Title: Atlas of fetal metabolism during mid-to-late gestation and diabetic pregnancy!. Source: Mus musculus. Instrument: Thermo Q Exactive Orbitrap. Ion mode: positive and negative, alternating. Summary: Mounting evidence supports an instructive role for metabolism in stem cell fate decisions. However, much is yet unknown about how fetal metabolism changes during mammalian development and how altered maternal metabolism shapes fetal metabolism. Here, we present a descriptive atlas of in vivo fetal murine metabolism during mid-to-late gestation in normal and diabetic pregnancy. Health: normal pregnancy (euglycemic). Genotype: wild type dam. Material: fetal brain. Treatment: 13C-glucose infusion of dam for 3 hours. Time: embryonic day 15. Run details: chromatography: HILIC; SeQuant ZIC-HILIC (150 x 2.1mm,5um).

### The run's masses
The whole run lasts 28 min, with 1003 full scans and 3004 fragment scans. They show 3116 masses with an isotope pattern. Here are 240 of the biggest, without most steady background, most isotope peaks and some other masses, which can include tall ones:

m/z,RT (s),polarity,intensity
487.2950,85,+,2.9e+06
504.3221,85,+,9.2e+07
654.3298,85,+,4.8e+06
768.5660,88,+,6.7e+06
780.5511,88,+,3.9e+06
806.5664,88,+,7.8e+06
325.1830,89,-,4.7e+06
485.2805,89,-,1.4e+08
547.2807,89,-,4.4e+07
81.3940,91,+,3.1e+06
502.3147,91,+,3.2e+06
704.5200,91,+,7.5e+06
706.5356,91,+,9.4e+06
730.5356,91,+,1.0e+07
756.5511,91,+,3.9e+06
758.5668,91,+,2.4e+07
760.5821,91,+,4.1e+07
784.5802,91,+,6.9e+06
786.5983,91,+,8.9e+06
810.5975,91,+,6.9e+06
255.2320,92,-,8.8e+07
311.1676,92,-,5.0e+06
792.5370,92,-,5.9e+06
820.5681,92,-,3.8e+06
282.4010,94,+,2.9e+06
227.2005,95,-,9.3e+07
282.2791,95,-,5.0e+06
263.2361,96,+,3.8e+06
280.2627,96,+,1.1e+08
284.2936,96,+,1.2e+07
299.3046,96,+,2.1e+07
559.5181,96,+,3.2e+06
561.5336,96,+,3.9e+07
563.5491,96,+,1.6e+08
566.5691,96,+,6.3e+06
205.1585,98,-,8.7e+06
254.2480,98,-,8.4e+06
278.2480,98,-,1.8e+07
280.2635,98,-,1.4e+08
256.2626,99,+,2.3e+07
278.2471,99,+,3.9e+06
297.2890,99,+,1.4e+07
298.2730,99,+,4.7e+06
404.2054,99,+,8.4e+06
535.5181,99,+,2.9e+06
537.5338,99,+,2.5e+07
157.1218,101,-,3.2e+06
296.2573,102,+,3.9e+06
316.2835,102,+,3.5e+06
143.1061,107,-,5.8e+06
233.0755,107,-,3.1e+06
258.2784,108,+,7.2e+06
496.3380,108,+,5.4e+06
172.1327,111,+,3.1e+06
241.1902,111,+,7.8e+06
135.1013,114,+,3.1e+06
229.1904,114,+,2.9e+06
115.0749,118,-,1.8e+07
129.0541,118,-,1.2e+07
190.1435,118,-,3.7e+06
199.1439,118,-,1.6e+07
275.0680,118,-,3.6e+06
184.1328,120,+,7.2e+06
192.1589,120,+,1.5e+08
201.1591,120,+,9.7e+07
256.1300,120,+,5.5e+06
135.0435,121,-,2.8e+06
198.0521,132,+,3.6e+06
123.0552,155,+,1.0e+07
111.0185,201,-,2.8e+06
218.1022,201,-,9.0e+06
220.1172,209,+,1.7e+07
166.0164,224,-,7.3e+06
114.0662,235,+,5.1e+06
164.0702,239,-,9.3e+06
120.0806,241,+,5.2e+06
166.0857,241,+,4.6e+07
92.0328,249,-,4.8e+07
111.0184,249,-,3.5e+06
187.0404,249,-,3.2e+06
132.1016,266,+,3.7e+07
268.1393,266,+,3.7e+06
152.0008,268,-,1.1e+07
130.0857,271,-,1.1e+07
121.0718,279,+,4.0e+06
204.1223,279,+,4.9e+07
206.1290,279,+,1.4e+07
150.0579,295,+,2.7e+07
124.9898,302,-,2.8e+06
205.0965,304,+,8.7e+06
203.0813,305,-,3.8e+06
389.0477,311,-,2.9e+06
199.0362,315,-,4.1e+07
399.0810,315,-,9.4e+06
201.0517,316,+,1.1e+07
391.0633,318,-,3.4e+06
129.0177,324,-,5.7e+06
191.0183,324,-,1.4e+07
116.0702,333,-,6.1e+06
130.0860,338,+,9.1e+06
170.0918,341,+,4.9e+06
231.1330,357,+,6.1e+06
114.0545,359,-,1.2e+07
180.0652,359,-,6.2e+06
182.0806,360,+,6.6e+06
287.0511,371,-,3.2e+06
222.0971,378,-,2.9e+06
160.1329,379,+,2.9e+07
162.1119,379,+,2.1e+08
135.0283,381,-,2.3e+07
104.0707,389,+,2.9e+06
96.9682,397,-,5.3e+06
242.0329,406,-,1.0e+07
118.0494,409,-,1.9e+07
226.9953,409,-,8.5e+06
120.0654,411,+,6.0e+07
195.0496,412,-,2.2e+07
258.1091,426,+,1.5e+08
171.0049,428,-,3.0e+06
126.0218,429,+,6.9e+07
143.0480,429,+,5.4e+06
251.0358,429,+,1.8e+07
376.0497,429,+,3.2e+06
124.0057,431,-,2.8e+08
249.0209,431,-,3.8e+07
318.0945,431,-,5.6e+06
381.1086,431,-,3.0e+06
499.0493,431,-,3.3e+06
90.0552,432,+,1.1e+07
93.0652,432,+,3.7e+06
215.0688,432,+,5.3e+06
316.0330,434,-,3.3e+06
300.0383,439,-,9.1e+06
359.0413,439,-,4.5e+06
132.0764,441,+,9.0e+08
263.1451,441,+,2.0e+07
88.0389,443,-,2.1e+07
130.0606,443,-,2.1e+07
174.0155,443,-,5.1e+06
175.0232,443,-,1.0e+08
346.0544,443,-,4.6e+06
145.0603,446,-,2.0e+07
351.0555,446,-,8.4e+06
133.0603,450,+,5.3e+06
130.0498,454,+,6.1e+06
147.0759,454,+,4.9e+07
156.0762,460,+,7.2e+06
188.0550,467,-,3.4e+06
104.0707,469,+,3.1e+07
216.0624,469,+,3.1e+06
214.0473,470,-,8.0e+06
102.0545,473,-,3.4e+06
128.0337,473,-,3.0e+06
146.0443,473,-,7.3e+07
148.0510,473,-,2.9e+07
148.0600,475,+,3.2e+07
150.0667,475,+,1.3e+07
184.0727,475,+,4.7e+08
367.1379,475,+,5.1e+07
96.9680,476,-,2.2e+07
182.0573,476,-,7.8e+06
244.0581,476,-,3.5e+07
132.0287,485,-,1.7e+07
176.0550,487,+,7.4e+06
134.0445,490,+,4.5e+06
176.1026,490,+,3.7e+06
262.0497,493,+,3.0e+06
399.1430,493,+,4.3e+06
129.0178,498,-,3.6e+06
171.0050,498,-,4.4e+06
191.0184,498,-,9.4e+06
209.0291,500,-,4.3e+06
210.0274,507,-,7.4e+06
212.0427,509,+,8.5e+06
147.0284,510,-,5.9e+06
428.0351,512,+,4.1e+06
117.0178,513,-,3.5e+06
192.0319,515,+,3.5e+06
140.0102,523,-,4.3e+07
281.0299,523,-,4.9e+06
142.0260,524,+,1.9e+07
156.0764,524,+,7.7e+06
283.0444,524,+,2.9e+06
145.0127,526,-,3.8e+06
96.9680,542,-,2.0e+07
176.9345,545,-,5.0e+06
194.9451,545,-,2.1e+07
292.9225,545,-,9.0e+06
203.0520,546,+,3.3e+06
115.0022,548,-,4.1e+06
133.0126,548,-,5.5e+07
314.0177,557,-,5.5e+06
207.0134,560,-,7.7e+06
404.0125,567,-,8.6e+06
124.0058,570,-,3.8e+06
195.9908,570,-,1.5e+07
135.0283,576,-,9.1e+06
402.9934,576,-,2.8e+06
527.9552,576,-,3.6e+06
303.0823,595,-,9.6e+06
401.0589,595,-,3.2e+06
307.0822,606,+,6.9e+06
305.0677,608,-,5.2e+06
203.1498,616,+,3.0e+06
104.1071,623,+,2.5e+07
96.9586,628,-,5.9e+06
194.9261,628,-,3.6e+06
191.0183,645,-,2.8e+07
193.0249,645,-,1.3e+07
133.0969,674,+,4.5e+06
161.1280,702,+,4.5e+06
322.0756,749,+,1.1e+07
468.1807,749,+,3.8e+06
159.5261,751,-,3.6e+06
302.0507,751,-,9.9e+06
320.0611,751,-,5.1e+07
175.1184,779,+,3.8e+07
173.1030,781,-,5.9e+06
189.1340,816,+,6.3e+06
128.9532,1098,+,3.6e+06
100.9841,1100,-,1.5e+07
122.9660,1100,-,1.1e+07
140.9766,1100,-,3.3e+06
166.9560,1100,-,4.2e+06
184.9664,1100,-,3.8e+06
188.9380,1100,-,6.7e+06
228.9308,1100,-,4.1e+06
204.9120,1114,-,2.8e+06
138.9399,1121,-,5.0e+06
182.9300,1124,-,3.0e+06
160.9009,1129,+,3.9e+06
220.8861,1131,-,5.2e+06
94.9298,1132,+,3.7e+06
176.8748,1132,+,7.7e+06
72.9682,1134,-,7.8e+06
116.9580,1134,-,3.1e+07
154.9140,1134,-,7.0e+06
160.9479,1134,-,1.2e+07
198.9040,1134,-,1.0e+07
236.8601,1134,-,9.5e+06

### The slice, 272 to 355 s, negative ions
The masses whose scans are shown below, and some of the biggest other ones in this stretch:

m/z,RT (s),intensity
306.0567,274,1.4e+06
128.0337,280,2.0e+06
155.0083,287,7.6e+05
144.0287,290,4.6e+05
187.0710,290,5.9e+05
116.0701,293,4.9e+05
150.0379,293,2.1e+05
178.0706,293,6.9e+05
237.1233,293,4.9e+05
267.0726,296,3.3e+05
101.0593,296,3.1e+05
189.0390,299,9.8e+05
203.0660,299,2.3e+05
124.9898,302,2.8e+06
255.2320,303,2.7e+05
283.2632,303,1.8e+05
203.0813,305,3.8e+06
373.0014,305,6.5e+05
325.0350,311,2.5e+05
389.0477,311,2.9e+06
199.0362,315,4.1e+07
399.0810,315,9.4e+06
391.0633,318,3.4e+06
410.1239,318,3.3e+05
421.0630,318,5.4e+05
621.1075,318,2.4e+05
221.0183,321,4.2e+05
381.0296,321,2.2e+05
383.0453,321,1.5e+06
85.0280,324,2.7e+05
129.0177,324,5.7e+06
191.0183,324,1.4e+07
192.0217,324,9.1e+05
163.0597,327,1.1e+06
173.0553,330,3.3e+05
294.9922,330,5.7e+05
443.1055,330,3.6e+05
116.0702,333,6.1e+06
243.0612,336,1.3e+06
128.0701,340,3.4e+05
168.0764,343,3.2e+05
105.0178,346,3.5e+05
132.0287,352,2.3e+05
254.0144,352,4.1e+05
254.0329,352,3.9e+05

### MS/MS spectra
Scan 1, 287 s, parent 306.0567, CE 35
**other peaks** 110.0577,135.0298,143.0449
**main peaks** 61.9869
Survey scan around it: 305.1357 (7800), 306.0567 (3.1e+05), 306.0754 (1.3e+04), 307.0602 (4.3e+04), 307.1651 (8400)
Likely inorganic or metal-containing ion. This scan alone may not settle the call.

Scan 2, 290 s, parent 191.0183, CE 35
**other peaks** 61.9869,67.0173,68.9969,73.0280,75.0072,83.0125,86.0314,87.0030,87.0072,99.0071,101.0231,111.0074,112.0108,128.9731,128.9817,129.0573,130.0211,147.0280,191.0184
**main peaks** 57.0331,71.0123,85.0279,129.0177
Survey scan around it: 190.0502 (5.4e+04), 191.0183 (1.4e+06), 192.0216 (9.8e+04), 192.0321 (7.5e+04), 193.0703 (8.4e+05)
Composition C6H7O7-; not identified further. Much of the strong signal is not assigned to this ion.

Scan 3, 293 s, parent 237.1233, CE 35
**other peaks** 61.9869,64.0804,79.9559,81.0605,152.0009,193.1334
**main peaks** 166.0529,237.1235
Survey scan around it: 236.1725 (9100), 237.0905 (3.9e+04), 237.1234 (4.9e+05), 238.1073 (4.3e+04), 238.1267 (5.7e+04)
Tentative composition C12H17N2O3-. This scan alone may not settle the call.

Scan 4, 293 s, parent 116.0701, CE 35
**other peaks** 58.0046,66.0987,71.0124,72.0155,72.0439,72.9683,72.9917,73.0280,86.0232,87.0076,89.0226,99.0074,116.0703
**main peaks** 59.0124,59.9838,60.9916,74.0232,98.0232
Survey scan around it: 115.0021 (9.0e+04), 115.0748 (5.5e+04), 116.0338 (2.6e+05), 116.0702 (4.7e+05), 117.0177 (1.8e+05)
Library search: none. Formula: undetermined. Mass differences fit C3H6 to 74.0232, C2H7N to 71.0124.

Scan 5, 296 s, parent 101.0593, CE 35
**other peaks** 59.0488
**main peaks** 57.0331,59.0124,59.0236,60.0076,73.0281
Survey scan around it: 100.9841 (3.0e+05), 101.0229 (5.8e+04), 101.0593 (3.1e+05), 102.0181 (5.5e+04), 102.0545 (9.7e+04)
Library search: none. Formula: undetermined. The spectrum may be mixed.

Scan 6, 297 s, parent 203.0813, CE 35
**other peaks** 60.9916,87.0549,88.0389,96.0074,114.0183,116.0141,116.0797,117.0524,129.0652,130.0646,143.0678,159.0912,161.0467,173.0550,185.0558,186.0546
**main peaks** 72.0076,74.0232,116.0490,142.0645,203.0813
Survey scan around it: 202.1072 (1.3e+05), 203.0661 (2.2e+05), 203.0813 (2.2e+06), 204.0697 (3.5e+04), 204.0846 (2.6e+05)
Tentative composition C11H11N2O2-. This spectrum alone may not be enough to confirm it. Much of the strong signal is not assigned to this ion.

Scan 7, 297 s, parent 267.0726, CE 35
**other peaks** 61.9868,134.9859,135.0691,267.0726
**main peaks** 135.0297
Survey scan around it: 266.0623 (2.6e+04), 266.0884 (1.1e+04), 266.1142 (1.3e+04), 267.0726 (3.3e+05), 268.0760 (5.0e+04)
[M-H]- of C10H12N4O5, probably Inosine, O=c1nc[nH]c2c1ncn2C1OC(CO)C(O)C1O.
Ranked candidates for C10H12N4O5 [M-H]-:
Inosine, O=c1nc[nH]c2c1ncn2C1OC(CO)C(O)C1O, p=74%
Allopurinol riboside, OCC1OC(n2ncc3c(O)ncnc32)C(O)C1O, p=6%
not listed, p=20%

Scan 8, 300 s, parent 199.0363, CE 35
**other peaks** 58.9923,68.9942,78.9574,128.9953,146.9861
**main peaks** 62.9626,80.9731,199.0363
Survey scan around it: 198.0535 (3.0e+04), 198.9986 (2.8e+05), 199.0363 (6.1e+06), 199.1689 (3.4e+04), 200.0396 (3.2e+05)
Tentative composition C5H12O6P-. Much of the strong signal is not assigned to this ion.

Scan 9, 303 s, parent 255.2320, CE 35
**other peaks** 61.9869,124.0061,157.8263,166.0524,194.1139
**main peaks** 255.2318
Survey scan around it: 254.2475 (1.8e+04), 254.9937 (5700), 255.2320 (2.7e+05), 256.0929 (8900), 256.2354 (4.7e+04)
Composition C16H31O2-; not identified further.

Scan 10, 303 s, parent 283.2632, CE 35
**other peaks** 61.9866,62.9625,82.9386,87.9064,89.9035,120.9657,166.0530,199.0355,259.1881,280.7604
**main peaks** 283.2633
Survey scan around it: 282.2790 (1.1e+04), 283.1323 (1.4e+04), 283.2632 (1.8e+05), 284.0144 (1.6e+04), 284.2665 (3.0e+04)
Tentative composition C18H35O2-.

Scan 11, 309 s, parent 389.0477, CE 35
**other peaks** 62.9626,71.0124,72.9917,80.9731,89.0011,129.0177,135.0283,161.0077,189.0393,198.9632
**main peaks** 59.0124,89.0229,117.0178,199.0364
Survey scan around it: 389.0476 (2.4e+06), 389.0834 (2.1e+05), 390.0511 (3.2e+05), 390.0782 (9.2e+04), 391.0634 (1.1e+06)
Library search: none. Formula: undetermined.

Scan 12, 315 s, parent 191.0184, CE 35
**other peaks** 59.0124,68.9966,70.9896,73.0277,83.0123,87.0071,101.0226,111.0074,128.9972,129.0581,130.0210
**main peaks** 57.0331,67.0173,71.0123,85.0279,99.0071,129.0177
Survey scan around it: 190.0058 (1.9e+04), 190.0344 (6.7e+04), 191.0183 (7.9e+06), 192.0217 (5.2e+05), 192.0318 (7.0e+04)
Composition C6H7O7-; not identified further. Much of the strong signal is not assigned to this ion.

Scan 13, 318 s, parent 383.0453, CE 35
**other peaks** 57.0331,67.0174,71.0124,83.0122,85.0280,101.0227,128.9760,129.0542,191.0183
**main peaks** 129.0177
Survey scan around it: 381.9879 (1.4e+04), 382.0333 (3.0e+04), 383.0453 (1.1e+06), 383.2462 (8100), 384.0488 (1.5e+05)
Composition C12H15O14-; not identified further. Another ion of the same compound would help confirm this. Much of the strong signal is not assigned to this ion.

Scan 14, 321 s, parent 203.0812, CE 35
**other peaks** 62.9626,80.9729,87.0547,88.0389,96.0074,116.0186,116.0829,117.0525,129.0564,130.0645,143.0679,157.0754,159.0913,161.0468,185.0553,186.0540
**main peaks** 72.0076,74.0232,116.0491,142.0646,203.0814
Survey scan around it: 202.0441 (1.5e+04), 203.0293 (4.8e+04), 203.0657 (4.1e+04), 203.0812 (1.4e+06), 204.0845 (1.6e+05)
Tentative composition C11H11N2O2-. This spectrum alone may not be enough to confirm it.

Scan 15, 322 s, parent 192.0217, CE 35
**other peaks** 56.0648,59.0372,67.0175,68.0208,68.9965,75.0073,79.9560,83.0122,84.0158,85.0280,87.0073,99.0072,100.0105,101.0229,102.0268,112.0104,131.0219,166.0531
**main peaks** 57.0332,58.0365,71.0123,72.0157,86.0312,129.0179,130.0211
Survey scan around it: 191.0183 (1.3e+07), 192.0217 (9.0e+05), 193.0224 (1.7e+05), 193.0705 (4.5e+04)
Tentative composition C6H7O7-. The selected precursor is its M+1 isotope peak.

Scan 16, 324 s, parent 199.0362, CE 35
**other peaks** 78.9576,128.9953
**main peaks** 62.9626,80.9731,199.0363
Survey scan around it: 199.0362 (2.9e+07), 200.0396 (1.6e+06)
Tentative composition C5H12O6P-. Much of the strong signal is not assigned to this ion.

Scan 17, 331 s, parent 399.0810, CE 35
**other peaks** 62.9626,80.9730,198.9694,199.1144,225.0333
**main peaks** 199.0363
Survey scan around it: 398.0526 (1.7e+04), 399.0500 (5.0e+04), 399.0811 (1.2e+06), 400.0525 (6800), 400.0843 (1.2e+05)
This mass peaks at the same time as that of scan 8, and the two masses fit one molecule, C5H13O6P, as [M-H]- there and [2M-H]- here. From this scan alone: Possibly a dimer of the ion at 199.0363. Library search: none. Ranked ion formulas (unconfirmed): C11H19N4O10S- 0.10.

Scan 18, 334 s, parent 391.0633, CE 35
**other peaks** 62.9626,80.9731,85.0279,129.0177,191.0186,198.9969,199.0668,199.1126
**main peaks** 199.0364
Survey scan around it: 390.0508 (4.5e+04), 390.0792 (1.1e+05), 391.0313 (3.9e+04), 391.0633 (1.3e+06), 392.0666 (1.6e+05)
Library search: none. Formula: undetermined.

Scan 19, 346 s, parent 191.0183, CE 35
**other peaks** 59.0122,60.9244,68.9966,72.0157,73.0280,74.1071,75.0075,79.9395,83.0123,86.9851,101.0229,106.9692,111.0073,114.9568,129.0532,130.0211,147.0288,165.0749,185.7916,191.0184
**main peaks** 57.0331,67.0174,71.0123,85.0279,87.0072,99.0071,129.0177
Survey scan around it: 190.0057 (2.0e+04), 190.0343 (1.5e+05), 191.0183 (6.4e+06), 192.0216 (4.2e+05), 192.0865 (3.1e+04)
Composition C6H7O7-; not identified further. Much of the strong signal is not assigned to this ion.

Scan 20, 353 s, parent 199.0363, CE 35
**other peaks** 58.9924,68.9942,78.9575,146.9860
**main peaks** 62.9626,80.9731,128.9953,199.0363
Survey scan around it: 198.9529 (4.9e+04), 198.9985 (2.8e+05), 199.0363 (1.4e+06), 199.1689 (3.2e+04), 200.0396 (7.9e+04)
Tentative composition C5H12O6P-. Much of the strong signal is not assigned to this ion.

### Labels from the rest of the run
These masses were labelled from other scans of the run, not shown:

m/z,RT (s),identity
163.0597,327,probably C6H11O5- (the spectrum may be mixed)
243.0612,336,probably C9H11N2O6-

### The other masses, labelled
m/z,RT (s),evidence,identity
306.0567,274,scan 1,probably an inorganic or metal-containing ion
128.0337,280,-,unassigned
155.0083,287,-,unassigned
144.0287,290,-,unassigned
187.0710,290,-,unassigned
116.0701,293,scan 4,unassigned
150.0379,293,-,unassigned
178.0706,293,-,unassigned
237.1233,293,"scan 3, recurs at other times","tentatively C12H17N2O3- (perhaps background, or a peak's tail)"
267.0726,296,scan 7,"likely Inosine, C10H12N4O5 [M-H]-"
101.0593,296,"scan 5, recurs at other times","unassigned (perhaps background, or a peak's tail)"
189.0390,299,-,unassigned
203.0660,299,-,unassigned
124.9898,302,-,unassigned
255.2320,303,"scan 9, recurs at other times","probably C16H31O2- (perhaps background, or a peak's tail)"
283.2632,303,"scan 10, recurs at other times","tentatively C18H35O2- (perhaps background, or a peak's tail)"
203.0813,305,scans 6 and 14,tentatively C11H11N2O2- (the spectrum may be mixed)
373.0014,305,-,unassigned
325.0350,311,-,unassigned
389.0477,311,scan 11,unassigned
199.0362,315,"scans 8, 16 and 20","tentatively C5H12O6P- (the spectrum may be mixed), which with 399.0810 and 421.0630 fits [M-H]- of C5H13O6P"
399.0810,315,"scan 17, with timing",probably [2M-H]- of the molecule that gives 199.0362 (tentatively C5H13O6P)
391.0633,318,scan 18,unassigned
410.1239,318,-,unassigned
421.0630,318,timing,probably [2M+Na-2H]- of the molecule that gives 199.0362 (tentatively C5H13O6P)
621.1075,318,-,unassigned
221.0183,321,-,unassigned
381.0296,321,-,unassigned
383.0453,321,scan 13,probably C12H15O14- (the spectrum may be mixed)
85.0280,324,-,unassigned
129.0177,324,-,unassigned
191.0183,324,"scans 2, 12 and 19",probably C6H7O7- (the spectrum may be mixed)
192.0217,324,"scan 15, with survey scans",probably an isotope peak of 191.0183
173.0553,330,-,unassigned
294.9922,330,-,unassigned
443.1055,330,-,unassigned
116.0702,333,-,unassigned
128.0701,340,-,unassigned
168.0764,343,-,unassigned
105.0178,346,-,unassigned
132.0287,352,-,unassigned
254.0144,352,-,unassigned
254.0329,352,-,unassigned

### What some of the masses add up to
- At 315 s, 3 masses probably come from one molecule, C5H13O6P: 199.0362 [M-H]-, 399.0810 [2M-H]- and 421.0630 [2M+Na-2H]-.